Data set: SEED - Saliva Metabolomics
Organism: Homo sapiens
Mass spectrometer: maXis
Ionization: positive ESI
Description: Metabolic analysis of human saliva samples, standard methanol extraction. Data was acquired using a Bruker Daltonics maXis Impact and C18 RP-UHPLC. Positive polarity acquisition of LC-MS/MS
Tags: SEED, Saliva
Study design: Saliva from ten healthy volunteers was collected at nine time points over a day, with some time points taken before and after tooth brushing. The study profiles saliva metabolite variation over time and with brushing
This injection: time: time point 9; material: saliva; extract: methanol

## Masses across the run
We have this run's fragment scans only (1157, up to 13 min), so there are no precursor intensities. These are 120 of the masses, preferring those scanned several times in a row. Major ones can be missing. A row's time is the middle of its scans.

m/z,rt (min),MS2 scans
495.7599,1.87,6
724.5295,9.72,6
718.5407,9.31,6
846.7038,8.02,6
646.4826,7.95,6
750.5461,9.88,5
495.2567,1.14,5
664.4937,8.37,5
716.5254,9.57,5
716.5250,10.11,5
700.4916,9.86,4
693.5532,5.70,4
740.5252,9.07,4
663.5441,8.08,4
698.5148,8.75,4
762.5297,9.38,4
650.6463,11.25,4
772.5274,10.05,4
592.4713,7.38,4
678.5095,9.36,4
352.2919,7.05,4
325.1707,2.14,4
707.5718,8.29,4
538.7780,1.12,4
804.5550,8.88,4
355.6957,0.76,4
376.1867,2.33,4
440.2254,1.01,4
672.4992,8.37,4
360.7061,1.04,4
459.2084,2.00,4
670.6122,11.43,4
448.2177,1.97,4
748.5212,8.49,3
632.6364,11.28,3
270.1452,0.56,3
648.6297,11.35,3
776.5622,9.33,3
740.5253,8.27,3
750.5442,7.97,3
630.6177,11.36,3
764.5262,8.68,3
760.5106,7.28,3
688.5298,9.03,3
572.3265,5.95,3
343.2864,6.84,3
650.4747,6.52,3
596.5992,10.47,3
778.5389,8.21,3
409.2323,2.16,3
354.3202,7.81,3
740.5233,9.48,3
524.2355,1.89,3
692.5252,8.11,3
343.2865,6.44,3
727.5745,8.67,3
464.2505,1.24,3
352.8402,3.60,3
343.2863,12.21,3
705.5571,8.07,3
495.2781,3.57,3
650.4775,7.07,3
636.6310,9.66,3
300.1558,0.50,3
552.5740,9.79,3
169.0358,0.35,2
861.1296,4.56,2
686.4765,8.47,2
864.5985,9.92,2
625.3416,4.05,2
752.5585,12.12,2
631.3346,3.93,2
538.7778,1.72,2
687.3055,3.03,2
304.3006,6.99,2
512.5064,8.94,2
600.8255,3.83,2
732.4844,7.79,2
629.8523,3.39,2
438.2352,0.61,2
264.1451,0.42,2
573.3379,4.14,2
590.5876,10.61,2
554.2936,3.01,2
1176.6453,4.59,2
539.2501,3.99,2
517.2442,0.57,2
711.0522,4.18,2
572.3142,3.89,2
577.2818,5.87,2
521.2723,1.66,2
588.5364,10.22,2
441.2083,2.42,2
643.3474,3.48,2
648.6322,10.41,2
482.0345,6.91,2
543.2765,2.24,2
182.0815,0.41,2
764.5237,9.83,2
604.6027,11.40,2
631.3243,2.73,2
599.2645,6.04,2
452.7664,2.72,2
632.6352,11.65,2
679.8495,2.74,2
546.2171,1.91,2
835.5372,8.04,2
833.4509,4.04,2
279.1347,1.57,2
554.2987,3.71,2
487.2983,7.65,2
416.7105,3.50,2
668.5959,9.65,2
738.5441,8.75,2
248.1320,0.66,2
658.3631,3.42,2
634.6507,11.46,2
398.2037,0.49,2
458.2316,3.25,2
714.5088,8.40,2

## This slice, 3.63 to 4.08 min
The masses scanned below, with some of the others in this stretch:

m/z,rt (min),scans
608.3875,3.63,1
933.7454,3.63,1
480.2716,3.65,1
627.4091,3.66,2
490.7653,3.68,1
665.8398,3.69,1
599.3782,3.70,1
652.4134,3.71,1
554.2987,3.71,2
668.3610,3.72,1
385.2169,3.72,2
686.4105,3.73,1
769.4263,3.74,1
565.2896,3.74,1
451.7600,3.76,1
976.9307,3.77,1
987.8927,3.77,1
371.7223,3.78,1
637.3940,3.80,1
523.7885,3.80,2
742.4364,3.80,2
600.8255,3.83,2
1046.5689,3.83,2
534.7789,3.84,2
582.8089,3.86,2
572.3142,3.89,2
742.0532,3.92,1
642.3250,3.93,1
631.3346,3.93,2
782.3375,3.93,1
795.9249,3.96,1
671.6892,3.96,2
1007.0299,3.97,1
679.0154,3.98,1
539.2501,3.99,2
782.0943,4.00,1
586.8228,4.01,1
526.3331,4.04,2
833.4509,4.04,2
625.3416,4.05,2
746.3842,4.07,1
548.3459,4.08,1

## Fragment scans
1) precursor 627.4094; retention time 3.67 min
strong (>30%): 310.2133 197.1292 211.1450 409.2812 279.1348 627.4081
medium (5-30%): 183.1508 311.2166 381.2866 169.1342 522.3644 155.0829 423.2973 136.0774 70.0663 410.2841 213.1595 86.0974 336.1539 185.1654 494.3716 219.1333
Likely formula C30H54N6O8 ([M+H]+, ion C30H55N6O8+).
Assigned peaks: 627.4081 = C30H55N6O8+ precursor | 310.2133 = C16H28N3O3+ | 213.1595 = C11H21N2O2+ | 211.1450 = C11H19N2O2+ | 197.1292 = C10H17N2O2+ | 185.1654 = C10H21N2O+ | 183.1508 = C10H19N2O+ | 169.1342 = C9H17N2O+ | 155.0829 = C7H11N2O2+ | 86.0974 = C5H12N+ | 70.0663 = C4H8N+

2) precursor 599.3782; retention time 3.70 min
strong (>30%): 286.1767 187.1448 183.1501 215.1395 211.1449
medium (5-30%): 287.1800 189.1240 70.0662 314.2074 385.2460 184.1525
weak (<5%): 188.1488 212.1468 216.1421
Likely formula C28H50N6O8 ([M+H]+, ion C28H51N6O8+).
Assigned peaks: 385.2460 = C18H33N4O5+ | 314.2074 = C15H28N3O4+ | 286.1767 = C13H24N3O4+ | 215.1395 = C10H19N2O3+ | 211.1449 = C11H19N2O2+ | 189.1240 = C8H17N2O3+ | 187.1448 = C9H19N2O2+ | 183.1501 = C10H19N2O+ | 70.0662 = C4H8N+

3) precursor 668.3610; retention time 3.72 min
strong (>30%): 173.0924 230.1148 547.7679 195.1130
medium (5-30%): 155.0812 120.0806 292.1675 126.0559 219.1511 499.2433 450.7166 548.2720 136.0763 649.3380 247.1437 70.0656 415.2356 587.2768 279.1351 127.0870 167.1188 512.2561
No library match. No confident formula. Low-mass fragments fit 126.0559 C6H8NO2+, 120.0806 C8H10N+, 70.0656 C4H8N+. Commonly read as 120.0806 (phenylalanine immonium), though other structures fit.

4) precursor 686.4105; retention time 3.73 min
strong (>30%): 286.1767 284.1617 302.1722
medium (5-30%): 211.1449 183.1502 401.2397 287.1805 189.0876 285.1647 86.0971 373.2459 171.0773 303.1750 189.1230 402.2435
Likely formula C31H55N7O10 ([M+H]+, ion C31H56N7O10+).
Assigned peaks: 373.2459 = C17H33N4O5+ | 211.1449 = C11H19N2O2+ | 189.1230 = C8H17N2O3+ | 189.0876 = C7H13N2O4+ | 183.1502 = C10H19N2O+ | 171.0773 = C7H11N2O3+ | 86.0971 = C5H12N+

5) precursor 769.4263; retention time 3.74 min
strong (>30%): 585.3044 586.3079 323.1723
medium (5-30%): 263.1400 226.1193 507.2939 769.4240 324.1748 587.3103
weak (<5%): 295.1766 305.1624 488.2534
Likely formula C38H56N8O9 ([M+H]+, ion C38H57N8O9+).
Structure candidates for C38H56N8O9 [M+H]+, most likely first: CCC(C)C(N)C(=O)NC(C)C(=O)N1CCCC1C(=O)N1CCCC1C(=O)NC(CCC(N)=O)C(=O)N1CCCC1C(=O)NC(Cc1ccccc1)C(=O)O (in silico): 14% | not listed: 86%
Assigned peaks: 769.4240 = C38H57N8O9+ precursor | 263.1400 = C14H19N2O3+ | 226.1193 = C10H16N3O3+

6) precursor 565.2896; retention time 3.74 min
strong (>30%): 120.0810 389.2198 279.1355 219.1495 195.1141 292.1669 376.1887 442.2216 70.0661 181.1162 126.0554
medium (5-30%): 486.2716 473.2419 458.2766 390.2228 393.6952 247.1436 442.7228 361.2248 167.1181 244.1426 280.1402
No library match. No confident formula. Low-mass fragments fit 120.0810 C8H10N+, 70.0661 C4H8N+. Commonly read as 120.0810 (phenylalanine immonium), 70.0661 (proline immonium), though other structures fit.

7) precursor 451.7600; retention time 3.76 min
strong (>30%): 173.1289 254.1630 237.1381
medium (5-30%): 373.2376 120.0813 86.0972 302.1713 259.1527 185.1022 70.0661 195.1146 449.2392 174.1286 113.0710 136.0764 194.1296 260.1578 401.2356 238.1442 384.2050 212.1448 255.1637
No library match. No confident formula. Low-mass fragments fit 174.1286 C12H16N+, 120.0813 C8H10N+, 113.0710 C5H9N2O+, 86.0972 C5H12N+, 70.0661 C4H8N+. Commonly read as 120.0813 (phenylalanine immonium), 86.0972 (leucine or isoleucine immonium), though other structures fit.

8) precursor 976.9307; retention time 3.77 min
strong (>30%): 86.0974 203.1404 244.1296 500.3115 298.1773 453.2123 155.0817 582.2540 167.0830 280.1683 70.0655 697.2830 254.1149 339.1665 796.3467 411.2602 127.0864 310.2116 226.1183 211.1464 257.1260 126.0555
Best ion formula, uncertain: C62H122NO6+.

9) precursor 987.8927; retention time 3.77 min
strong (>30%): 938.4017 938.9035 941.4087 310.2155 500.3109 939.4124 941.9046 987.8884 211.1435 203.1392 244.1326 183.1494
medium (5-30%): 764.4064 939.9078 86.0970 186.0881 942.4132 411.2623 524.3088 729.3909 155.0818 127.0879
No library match. No confident formula. Low-mass fragments fit 127.0879 C6H11N2O+, 86.0970 C5H12N+. Commonly read as 86.0970 (leucine or isoleucine immonium), though other structures fit.

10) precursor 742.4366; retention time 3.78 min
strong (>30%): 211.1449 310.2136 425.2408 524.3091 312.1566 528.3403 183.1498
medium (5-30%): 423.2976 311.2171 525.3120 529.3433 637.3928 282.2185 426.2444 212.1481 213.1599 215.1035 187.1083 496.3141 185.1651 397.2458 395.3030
Likely formula C34H59N7O11 ([M+H]+, ion C34H60N7O11+).
Assigned peaks: 637.3928 = C31H53N6O8+ | 310.2136 = C16H28N3O3+ | 282.2185 = C15H28N3O2+ | 213.1599 = C11H21N2O2+ | 211.1449 = C11H19N2O2+ | 187.1083 = C8H15N2O3+ | 185.1651 = C10H21N2O+ | 183.1498 = C10H19N2O+

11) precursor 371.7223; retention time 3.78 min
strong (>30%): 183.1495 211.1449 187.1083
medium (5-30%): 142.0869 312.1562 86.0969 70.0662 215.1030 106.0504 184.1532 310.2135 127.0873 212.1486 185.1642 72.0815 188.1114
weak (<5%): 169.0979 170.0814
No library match. No confident formula. Low-mass fragments fit 106.0504 C3H8NO3+, 86.0969 C5H12N+, 72.0815 C4H10N+, 70.0662 C4H8N+. Commonly read as 86.0969 (leucine or isoleucine immonium), though other structures fit.

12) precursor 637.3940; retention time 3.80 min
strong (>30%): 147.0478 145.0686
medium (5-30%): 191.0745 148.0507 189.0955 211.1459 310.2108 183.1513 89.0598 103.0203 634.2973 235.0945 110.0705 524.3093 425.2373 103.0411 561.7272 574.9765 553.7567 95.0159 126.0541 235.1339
Ion formula C31H53N6O8+; adduct and structure open. This scan alone may not settle the call.

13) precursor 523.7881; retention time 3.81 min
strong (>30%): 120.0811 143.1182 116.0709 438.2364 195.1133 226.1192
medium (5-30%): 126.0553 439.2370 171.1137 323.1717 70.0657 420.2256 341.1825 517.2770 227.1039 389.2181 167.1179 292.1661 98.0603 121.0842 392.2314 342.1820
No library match. No confident formula. Low-mass fragments fit 120.0811 C8H10N+, 116.0709 C5H10NO2+, 70.0657 C4H8N+. Commonly read as 120.0811 (phenylalanine immonium), 70.0657 (proline immonium), though other structures fit.

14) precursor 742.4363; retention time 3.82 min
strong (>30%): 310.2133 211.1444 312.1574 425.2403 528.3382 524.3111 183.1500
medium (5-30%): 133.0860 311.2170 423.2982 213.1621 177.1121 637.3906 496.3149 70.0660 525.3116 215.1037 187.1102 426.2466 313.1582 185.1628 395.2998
Likely formula C34H59N7O11 ([M+H]+, ion C34H60N7O11+).
Assigned peaks: 310.2133 = C16H28N3O3+ | 211.1444 = C11H19N2O2+ | 183.1500 = C10H19N2O+ | 177.1121 = C8H17O4+ | 133.0860 = C6H13O3+ | 70.0660 = C4H8N+

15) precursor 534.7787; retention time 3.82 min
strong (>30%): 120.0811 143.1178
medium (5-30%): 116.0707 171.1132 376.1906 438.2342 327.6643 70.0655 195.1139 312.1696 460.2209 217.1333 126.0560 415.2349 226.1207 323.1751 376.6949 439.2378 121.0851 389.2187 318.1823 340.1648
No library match. No confident formula. Low-mass fragments fit 126.0560 C6H8NO2+, 120.0811 C8H10N+, 116.0707 C5H10NO2+, 70.0655 C4H8N+. Commonly read as 120.0811 (phenylalanine immonium), though other structures fit.

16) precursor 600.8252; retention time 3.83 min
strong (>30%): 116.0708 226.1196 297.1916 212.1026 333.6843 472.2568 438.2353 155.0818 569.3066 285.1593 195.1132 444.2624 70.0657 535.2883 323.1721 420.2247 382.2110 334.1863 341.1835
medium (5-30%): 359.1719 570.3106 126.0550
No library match. No confident formula. Low-mass fragments fit 116.0708 C5H10NO2+, 70.0657 C4H8N+. Commonly read as 70.0657 (proline immonium), though other structures fit.

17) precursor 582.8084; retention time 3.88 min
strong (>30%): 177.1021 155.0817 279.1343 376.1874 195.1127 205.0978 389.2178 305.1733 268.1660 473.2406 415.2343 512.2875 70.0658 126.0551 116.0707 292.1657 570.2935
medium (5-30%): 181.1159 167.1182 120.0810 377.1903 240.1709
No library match. No confident formula. Low-mass fragments fit 120.0810 C8H10N+, 116.0707 C5H10NO2+, 70.0658 C4H8N+. Commonly read as 120.0810 (phenylalanine immonium), 70.0658 (proline immonium), though other structures fit.

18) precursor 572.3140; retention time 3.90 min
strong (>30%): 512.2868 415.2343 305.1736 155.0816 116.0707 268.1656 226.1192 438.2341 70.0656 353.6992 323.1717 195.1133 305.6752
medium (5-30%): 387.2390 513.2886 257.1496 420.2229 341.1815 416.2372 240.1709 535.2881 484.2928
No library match. No confident formula. Low-mass fragments fit 116.0707 C5H10NO2+, 70.0656 C4H8N+. Commonly read as 70.0656 (proline immonium), though other structures fit.

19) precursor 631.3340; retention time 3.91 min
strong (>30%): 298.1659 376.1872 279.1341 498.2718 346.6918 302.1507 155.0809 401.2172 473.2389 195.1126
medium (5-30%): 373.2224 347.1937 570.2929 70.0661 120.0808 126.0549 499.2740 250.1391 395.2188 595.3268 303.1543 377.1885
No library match. No confident formula. Low-mass fragments fit 120.0808 C8H10N+, 70.0661 C4H8N+. Commonly read as 120.0808 (phenylalanine immonium), 70.0661 (proline immonium), though other structures fit.

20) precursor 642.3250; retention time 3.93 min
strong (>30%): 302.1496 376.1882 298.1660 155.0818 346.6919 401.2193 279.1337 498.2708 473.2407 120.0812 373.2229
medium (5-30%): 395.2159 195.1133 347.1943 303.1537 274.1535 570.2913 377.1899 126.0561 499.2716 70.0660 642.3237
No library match. No confident formula. Low-mass fragments fit 126.0561 C6H8NO2+, 120.0812 C8H10N+, 70.0660 C4H8N+. Commonly read as 120.0812 (phenylalanine immonium), 70.0660 (proline immonium), though other structures fit.

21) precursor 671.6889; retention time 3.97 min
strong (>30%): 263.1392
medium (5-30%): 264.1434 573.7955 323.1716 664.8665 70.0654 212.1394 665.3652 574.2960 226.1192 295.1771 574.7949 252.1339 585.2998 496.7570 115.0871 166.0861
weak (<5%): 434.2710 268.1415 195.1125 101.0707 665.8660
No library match. No confident formula. Low-mass fragments fit 115.0871 C5H11N2O+, 70.0654 C4H8N+. Commonly read as 70.0654 (proline immonium), though other structures fit.

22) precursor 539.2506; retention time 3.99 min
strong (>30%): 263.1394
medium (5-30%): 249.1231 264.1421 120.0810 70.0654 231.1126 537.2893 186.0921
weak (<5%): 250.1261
Likely formula C28H34N4O7 ([M+H]+, ion C28H35N4O7+).
Structure candidates for C28H34N4O7 [M+H]+, most likely first: NC(CCC(=O)O)C(=O)NC(Cc1ccccc1)C(=O)N1CCCC1C(=O)NC(Cc1ccccc1)C(=O)O (in silico): 19% | NC(CCC(=O)NC(Cc1ccccc1)C(=O)N1CCCC1C(=O)NC(Cc1ccccc1)C(=O)O)C(=O)O (in silico): 3% | not listed: 78%
Assigned peaks: 263.1394 = C14H19N2O3+ | 249.1231 = C13H17N2O3+ | 231.1126 = C13H15N2O2+ | 186.0921 = C12H12NO+ | 120.0810 = C8H10N+ | 70.0654 = C4H8N+

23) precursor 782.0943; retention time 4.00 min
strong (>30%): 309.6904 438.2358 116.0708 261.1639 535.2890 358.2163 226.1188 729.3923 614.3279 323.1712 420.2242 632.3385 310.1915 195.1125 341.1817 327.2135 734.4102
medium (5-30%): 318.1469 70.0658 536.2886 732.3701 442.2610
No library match. No confident formula. Low-mass fragments fit 116.0708 C5H10NO2+, 70.0658 C4H8N+. Commonly read as 70.0658 (proline immonium), though other structures fit.

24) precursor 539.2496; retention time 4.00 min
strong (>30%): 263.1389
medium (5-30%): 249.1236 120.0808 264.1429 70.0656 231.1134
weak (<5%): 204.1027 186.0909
Likely formula C28H34N4O7 ([M+H]+, ion C28H35N4O7+).
Structure candidates for C28H34N4O7 [M+H]+, most likely first: NC(CCC(=O)O)C(=O)NC(Cc1ccccc1)C(=O)N1CCCC1C(=O)NC(Cc1ccccc1)C(=O)O (in silico): 19% | NC(CCC(=O)NC(Cc1ccccc1)C(=O)N1CCCC1C(=O)NC(Cc1ccccc1)C(=O)O)C(=O)O (in silico): 3% | not listed: 78%
Assigned peaks: 263.1389 = C14H19N2O3+ | 249.1236 = C13H17N2O3+ | 231.1134 = C13H15N2O2+ | 204.1027 = C12H14NO2+ | 120.0808 = C8H10N+ | 70.0656 = C4H8N+

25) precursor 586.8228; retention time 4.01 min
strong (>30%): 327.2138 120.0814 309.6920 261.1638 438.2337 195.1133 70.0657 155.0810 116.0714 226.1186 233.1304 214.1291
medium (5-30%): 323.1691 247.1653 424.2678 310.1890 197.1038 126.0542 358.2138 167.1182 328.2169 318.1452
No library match. No confident formula. Low-mass fragments fit 120.0814 C8H10N+, 116.0714 C5H10NO2+, 70.0657 C4H8N+. Commonly read as 120.0814 (phenylalanine immonium), 70.0657 (proline immonium), though other structures fit.

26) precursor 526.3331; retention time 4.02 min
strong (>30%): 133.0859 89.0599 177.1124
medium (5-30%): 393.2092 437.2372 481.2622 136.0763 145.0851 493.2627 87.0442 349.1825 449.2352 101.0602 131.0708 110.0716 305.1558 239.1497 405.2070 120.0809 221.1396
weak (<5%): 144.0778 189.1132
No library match. No confident formula. Low-mass fragments fit 120.0809 C8H10N+, 89.0599 C4H9O2+, 87.0442 C4H7O2+. Commonly read as 89.0599 (polyethylene glycol unit), though other structures fit.

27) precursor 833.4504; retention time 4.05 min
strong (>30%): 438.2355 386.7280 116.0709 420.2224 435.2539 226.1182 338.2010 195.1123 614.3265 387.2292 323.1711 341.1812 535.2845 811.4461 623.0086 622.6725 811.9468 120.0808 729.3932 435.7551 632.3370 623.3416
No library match. No confident formula. Low-mass fragments fit 120.0808 C8H10N+, 116.0709 C5H10NO2+. Commonly read as 120.0808 (phenylalanine immonium), though other structures fit.

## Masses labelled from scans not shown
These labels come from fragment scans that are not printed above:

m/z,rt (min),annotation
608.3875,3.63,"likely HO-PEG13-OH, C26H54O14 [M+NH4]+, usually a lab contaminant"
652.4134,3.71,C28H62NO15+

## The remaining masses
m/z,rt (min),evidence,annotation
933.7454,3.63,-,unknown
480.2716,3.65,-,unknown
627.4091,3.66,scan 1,probably C30H54N6O8 [M+H]+
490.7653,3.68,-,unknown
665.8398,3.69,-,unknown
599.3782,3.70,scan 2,probably C28H50N6O8 [M+H]+
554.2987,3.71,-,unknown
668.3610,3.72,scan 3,unknown
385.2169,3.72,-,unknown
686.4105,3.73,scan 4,probably C31H55N7O10 [M+H]+
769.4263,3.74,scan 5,probably C38H56N8O9 [M+H]+
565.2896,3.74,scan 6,unknown
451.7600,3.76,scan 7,unknown
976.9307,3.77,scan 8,tentatively C62H122NO6+
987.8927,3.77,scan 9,unknown
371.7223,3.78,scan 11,unknown
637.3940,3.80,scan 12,probably C31H53N6O8+
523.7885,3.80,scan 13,unknown
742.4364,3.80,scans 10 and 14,probably C34H59N7O11 [M+H]+
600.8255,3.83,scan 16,unknown
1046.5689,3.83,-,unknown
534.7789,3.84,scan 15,unknown
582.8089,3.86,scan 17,unknown
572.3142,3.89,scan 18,unknown
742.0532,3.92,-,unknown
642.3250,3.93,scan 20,unknown
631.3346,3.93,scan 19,unknown
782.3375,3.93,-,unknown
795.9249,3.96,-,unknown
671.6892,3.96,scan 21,unknown
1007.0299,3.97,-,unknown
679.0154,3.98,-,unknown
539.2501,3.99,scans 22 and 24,probably C28H34N4O7 [M+H]+
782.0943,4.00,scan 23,unknown
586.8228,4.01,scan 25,unknown
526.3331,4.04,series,"likely an ethoxylated polymer, in a series with steps of C2H4O"
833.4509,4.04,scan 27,unknown
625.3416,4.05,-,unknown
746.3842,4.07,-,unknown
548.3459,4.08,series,"likely an ethoxylated polymer, in a series with steps of C2H4O"